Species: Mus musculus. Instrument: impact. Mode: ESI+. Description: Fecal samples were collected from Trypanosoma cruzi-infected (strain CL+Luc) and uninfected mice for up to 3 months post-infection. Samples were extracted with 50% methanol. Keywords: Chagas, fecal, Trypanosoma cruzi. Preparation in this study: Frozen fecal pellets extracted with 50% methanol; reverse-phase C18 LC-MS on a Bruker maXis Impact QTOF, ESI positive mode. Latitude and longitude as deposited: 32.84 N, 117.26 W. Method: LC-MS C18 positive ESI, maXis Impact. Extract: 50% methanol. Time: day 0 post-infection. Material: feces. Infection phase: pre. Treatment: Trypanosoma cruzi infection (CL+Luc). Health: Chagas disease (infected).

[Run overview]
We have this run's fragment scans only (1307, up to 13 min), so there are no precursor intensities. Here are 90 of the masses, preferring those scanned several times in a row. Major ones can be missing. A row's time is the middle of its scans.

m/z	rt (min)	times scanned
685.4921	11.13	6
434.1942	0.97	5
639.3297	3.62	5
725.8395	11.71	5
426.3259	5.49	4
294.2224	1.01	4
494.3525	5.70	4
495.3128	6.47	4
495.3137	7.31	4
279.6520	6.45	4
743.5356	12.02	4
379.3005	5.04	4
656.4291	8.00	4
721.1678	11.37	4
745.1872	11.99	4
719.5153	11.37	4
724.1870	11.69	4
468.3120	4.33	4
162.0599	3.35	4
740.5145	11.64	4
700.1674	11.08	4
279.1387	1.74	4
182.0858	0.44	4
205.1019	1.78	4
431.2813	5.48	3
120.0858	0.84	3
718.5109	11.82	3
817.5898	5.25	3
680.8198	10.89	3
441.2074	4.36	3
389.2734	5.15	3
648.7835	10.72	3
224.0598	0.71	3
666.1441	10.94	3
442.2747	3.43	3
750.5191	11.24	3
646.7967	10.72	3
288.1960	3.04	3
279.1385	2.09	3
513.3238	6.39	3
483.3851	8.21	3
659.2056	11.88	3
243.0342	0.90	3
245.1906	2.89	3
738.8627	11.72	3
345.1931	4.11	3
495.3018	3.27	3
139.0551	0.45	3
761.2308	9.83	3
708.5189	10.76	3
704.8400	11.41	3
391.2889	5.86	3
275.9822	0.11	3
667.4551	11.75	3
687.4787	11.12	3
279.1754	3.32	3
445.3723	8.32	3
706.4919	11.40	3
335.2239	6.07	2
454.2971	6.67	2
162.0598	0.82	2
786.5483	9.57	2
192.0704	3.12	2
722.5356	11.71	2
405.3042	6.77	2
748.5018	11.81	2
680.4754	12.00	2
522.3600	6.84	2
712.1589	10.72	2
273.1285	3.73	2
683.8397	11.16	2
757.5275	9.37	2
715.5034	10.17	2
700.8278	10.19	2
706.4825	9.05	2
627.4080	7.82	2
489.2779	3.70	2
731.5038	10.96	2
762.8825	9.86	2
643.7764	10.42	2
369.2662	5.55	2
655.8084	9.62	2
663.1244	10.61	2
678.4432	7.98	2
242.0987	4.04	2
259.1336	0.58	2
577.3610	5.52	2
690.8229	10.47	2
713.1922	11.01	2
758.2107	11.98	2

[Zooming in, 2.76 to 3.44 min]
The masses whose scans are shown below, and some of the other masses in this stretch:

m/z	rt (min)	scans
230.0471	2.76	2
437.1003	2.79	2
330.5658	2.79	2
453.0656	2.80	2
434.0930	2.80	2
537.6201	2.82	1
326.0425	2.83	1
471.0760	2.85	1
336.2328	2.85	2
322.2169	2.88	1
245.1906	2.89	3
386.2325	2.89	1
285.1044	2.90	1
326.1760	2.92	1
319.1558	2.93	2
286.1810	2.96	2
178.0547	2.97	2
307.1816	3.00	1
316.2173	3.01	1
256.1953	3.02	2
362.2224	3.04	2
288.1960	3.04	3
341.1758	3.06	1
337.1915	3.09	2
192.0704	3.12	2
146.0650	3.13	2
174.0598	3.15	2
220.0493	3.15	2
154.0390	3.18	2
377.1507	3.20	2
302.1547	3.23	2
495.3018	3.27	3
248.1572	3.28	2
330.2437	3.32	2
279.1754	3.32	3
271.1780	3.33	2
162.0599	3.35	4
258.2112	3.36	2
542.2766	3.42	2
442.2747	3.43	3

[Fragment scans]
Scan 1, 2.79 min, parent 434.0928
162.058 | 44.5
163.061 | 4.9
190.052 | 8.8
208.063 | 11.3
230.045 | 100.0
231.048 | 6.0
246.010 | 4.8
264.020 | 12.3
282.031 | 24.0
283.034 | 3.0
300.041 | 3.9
Candidate ion formulas, none certain: C20H20NO8S+ 0.35.

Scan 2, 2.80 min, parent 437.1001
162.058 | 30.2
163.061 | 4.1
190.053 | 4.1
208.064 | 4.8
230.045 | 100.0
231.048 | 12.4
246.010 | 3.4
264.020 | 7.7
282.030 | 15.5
Tentative composition C20H18N2NaO8+. Estimated probability 0.87.
Fragment ions:
- 208.064: C10H10NO4+

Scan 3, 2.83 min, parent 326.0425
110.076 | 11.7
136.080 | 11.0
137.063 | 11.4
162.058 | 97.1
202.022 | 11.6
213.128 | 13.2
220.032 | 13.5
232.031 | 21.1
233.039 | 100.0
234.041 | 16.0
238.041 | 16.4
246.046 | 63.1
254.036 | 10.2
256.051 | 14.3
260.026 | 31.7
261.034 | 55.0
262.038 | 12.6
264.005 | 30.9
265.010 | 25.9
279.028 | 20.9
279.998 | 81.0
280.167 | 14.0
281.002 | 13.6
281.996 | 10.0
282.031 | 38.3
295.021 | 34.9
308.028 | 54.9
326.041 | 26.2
Likely Urothion, CSc1c(C(O)CO)sc2nc3nc(N)[nH]c(=O)c3nc12 (C11H11N5O3S2, [M+H]+). Estimated probability 0.79.
Chance of each structure for C11H11N5O3S2 [M+H]+:
- Urothion, CSc1c(C(O)CO)sc2nc3nc(N)[nH]c(=O)c3nc12 (0.79)
- other (0.21)
Fragment ions:
- 326.041: C11H12N5O3S2+ (precursor)
- 308.028: C11H10N5O2S2+ (loss of H2O)
- 279.998: C9H6N5O2S2+ (loss of C2H6O)
- 260.026: C10H6N5O2S+
- 256.051: C8H10N5O3S+ (loss of C3H2S)
- 254.036: C8H8N5O3S+ (loss of C3H4S)
- 246.046: C10H8N5OS+ (loss of CH4O2S)
- 238.041: C8H8N5O2S+ (loss of C3H4OS)
- 202.022: C5H8N5S2+

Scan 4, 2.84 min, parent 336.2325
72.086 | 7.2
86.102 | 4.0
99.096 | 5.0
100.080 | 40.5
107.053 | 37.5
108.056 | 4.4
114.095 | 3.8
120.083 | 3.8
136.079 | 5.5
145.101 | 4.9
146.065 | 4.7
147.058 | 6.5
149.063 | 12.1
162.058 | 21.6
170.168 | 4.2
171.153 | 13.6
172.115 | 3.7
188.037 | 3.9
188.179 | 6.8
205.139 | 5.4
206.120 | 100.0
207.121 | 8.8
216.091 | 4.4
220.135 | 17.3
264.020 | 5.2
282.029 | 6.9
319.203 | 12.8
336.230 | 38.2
C18H30N3O3+; most likely C18H29N3O3 as [M+H]+. No structure assigned. A better scan would help confirm this. Estimated probability 0.75.
Chance of each structure for C18H29N3O3 [M+H]+:
- CC(=O)NCCCCNCCCNC(=O)CCc1ccc(O)cc1 (in silico) (0.16)
- other (0.84)
Fragment ions:
- 336.230: C18H30N3O3+ (precursor)
- 319.203: C18H27N2O3+ (loss of NH3)
- 220.135: C13H18NO2+
- 206.120: C12H16NO2+
- 145.101: C11H13+

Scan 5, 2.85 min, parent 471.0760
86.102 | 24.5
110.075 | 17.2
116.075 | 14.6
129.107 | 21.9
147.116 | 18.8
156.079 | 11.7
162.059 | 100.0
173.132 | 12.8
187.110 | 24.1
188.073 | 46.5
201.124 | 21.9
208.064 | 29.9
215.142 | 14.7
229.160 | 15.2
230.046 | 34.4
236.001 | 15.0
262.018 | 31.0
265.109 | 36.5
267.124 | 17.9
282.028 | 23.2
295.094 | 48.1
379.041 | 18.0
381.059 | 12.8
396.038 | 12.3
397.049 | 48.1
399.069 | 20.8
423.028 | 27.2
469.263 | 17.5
Reads as calcium adduct ion (CaC16H21N3O11+). Estimated probability 0.53.

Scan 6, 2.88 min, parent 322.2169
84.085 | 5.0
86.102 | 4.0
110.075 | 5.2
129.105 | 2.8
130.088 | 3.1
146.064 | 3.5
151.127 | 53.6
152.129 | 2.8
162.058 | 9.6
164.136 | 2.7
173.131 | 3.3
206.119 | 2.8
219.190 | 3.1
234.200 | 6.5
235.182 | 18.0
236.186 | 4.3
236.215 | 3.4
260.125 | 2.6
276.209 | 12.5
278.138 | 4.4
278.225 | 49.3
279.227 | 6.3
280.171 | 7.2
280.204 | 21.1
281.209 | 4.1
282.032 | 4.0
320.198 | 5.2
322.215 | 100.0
Mass differences fit C3H6 to 280.171. Candidate ion formulas, none certain: C15H33NO4P+ 0.62. If right, neutral C15H32NO4P, [M+H]+. Assuming C15H33NO4P+: fragment formulas: 280.204 C13H31NO3P+, 280.171 C12H27NO4P+.

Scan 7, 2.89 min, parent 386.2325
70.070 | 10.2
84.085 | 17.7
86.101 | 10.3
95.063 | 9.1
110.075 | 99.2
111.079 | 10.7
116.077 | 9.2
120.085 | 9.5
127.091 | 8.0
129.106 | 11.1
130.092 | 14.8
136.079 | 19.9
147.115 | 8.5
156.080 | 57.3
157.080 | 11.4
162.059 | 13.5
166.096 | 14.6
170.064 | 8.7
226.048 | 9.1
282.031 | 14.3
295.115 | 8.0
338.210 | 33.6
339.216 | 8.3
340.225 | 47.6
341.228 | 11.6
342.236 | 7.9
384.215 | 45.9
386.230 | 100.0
Tentative composition C18H32N3O6+. A better scan would help confirm this.

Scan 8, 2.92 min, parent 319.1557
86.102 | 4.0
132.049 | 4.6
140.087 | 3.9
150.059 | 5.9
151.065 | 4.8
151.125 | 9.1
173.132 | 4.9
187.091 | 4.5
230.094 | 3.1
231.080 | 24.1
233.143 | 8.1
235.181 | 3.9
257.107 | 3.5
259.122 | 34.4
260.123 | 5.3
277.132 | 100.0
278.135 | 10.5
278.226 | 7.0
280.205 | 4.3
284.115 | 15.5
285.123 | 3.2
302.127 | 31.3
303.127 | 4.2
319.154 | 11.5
Tentative composition C14H19N6O3+. A better scan would help confirm this. Estimated probability 0.55.
Fragment ions:
- 319.154: C14H19N6O3+ (precursor)
- 302.127: C14H16N5O3+ (loss of NH3)
- 284.115: C14H14N5O2+ (loss of H2O + NH3)
- 277.132: C13H17N4O3+ (loss of CH2N2)
- 259.122: C13H15N4O2+ (loss of CH4N2O)
- 233.143: C12H17N4O+ (loss of C2H2N2O2)
- 231.080: C12H11N2O3+ (loss of C2H8N4)
- 151.125: C9H15N2+

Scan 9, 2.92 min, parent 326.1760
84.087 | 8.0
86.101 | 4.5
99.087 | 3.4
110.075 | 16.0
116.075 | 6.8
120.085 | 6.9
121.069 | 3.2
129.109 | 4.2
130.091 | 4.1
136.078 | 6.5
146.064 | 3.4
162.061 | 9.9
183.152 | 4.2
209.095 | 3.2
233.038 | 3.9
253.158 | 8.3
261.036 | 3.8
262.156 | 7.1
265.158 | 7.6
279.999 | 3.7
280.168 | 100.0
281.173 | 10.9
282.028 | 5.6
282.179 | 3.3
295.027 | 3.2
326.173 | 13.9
Tentative composition C15H24N3O5+. A better scan would help confirm this. Estimated probability 0.74.
Chance of each structure for C15H23N3O5 [M+H]+:
- O=C(O)CCCCCCCC(=O)NC(Cc1cnc[nH]1)C(=O)O (in silico) (0.13)
- other (0.87)
Fragment ions:
- 326.173: C15H24N3O5+ (precursor)
- 280.168: C14H22N3O3+ (loss of CH2O2)
- 265.158: C14H21N2O3+ (loss of CH3NO2)
- 262.156: C14H20N3O2+ (loss of CH2O2 + H2O)
- 253.158: C13H21N2O3+ (loss of C2H3NO2)
- 136.078: C8H10NO+

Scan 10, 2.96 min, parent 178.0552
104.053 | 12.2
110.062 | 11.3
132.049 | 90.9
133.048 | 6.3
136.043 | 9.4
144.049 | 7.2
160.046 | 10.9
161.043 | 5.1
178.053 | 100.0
C6H12NO3S+; most likely C6H11NO3S as [M+H]+. No structure assigned. Estimated probability 0.99. Likely class: Carboxylic acids and derivatives.
Chance of each structure for C6H11NO3S [M+H]+:
- N-formyl-l-methionine, CSCCC(NC=O)C(=O)O (0.17)
- other (0.83)
Fragment ions:
- 178.053: C6H12NO3S+ (precursor)
- 136.043: C4H10NO2S+ (loss of C2H2O)
- 132.049: C5H10NOS+ (loss of CH2O2)
- 110.062: C6H8NO+
- 104.053: C4H10NS+ (loss of C2H2O3)

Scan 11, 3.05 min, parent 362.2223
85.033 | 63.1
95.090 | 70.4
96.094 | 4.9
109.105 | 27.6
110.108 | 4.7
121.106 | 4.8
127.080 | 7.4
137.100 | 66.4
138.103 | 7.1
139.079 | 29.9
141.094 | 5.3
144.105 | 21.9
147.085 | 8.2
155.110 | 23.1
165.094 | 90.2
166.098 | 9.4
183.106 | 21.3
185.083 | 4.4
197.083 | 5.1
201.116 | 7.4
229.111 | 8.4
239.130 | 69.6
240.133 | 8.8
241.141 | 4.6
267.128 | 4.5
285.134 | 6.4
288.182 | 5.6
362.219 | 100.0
Tentative composition C17H32NO7+. Much of the strong signal is not assigned to this ion.

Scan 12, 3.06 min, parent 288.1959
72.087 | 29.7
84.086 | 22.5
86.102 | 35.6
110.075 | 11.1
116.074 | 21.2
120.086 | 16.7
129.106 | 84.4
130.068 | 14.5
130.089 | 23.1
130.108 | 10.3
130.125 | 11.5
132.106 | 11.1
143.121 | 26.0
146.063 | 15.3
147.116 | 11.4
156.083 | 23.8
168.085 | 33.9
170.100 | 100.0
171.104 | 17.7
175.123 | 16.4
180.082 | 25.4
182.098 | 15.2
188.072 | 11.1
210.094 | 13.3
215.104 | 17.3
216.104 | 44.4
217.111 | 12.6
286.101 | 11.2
C13H26N3O4+; most likely C13H25N3O4 as [M+H]+. No structure assigned. Much of the strong signal is not assigned to this ion.

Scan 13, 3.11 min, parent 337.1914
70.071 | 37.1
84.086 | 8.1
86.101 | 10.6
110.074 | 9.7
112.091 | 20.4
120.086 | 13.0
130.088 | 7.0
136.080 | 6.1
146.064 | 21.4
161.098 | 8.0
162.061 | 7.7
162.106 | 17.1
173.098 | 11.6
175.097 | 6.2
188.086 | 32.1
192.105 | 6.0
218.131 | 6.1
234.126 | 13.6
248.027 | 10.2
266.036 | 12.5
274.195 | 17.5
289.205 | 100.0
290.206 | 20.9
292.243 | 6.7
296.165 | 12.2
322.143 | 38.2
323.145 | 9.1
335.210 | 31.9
Reads as calcium adduct ion (CaC18H33OS+). Estimated probability 0.52.

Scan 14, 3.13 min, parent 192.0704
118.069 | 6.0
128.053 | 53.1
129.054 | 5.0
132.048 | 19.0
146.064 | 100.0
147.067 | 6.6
Tentatively N-acetyl-dl-methionine, CSCCC(NC(C)=O)C(=O)O (C7H13NO3S, [M+H]+). Estimated probability 0.52. Likely class: Carboxylic acids and derivatives.
Chance of each structure for C7H13NO3S [M+H]+:
- N-acetyl-dl-methionine, CSCCC(NC(C)=O)C(=O)O (0.52)
- CC(=O)CNC(CCS)C(=O)O (0.05)
- other (0.43)
Fragment ions:
- 146.064: C6H12NOS+ (loss of CH2O2)
- 132.048: C5H10NOS+ (loss of C2H4O2)
- 128.053: C6H10NS+ (loss of CH2O2 + H2O)
- 118.069: C5H12NS+ (loss of C2H2O3)

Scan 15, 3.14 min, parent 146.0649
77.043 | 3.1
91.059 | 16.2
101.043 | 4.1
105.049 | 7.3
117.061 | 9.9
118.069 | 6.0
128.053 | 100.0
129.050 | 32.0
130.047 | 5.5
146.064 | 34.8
Tentative composition C6H12NOS+. A better scan would help confirm this. Estimated probability 0.73.
Fragment ions:
- 146.064: C6H12NOS+ (precursor)
- 128.053: C6H10NS+ (loss of H2O)
- 118.069: C5H12NS+ (loss of CO)
- 101.043: C5H9S+ (loss of CH3NO)
- 91.059: C4H11S+ (loss of C2HNO)

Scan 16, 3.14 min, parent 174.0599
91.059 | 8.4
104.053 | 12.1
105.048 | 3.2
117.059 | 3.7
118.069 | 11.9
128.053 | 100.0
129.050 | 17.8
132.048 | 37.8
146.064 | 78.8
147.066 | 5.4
Comes out with scan 14, and together they fit one molecule, C7H13NO3S, as [M+H]+ there and [M+H-H2O]+ here. The ion is then C7H12NO2S+.
Chance of each structure for C7H13NO3S [M+H-H2O]+:
- N-acetyl-dl-methionine, CSCCC(NC(C)=O)C(=O)O (0.21)
- other (0.79)
Fragment ions:
- 146.064: C6H12NOS+ (loss of CO)
- 132.048: C5H10NOS+ (loss of C2H2O)
- 128.053: C6H10NS+ (loss of CH2O2)
- 118.069: C5H12NS+ (loss of C2O2)
- 104.053: C4H10NS+ (loss of C3H2O2)
- 91.059: C4H11S+ (loss of C3HNO2)

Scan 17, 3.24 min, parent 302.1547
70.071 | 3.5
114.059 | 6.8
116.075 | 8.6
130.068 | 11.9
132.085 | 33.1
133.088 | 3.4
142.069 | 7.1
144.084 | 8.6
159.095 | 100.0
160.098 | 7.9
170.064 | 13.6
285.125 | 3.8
Candidate ion formulas, none certain: C13H24N3O3S+ 0.83. If right, neutral C13H23N3O3S, [M+H]+. Assuming C13H24N3O3S+: fragments: 170.064 C8H12NOS+, 159.095 C7H15N2S+, 144.084 C7H14NS+, 142.069 C7H12NS+, 132.085 C6H14NS+, 130.068 C6H12NS+.

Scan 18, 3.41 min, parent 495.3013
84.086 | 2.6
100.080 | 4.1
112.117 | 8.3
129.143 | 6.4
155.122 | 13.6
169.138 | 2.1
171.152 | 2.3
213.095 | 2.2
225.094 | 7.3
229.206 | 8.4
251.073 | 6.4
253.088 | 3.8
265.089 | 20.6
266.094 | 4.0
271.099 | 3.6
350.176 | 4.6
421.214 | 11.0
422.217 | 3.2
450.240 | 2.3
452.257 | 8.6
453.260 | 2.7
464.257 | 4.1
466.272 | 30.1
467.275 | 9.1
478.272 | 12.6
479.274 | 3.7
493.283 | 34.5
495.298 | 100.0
C28H39N4O4+; most likely C28H38N4O4 as [M+H]+. No structure assigned. A better scan would help confirm this. Estimated probability 0.72.
Chance of each structure for C28H38N4O4 [M+H]+:
- O=C1CC2NCCCNCCCCN(CCCN1)C(=O)CCc1ccc(O)c(c1)Oc1ccc2cc1 (in silico) (0.10)
- other (0.90)
Fragment ions:
- 495.298: C28H39N4O4+ (precursor)
- 478.272: C28H36N3O4+ (loss of NH3)
- 466.272: C27H36N3O4+ (loss of CH3N)
- 464.257: C27H34N3O4+ (loss of CH5N)
- 452.257: C26H34N3O4+ (loss of C2H5N)
- 450.240: C26H32N3O4+ (loss of C2H7N)
- 421.214: C25H29N2O4+ (loss of C3H10N2)
- 350.176: C22H24NO3+
- 265.089: C17H13O3+
- 253.088: C16H13O3+
- 251.073: C16H11O3+
- 225.094: C15H13O2+

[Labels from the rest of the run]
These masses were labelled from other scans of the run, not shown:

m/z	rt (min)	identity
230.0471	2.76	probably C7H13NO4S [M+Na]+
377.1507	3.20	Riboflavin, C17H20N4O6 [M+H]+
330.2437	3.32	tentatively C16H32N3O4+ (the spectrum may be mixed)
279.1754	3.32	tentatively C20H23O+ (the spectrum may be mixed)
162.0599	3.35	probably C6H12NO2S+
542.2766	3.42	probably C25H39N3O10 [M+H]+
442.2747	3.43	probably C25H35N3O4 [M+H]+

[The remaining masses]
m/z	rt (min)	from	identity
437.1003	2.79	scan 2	tentatively C20H18N2NaO8+
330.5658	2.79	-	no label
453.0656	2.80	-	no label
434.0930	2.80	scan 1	no label
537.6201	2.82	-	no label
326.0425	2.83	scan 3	likely Urothion, C11H11N5O3S2 [M+H]+
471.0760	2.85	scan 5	probably a calcium adduct ion
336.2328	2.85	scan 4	probably C18H29N3O3 [M+H]+
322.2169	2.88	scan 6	no label
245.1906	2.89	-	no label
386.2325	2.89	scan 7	tentatively C18H32N3O6+
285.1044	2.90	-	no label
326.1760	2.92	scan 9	tentatively C15H24N3O5+
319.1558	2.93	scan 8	tentatively C14H19N6O3+
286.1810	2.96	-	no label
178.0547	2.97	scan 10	probably C6H11NO3S [M+H]+
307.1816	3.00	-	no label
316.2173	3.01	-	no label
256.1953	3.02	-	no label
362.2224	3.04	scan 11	tentatively C17H32NO7+ (the spectrum may be mixed)
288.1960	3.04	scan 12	probably C13H25N3O4 [M+H]+ (the spectrum may be mixed)
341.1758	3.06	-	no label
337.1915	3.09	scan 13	probably a calcium adduct ion
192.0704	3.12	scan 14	tentatively N-acetyl-dl-methionine, C7H13NO3S [M+H]+
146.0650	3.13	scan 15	tentatively C6H12NOS+
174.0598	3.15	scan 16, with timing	probably [M+H-H2O]+ of the molecule that gives 192.0704 (tentatively N-acetyl-dl-methionine)
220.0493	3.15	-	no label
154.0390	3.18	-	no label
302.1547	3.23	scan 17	no label
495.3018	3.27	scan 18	probably C28H38N4O4 [M+H]+
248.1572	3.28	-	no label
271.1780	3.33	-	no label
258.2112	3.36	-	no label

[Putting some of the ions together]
- At 3.12 min, 2 masses probably come from one molecule, tentatively N-acetyl-dl-methionine (C7H13NO3S): 192.0704 [M+H]+ and 174.0598 [M+H-H2O]+.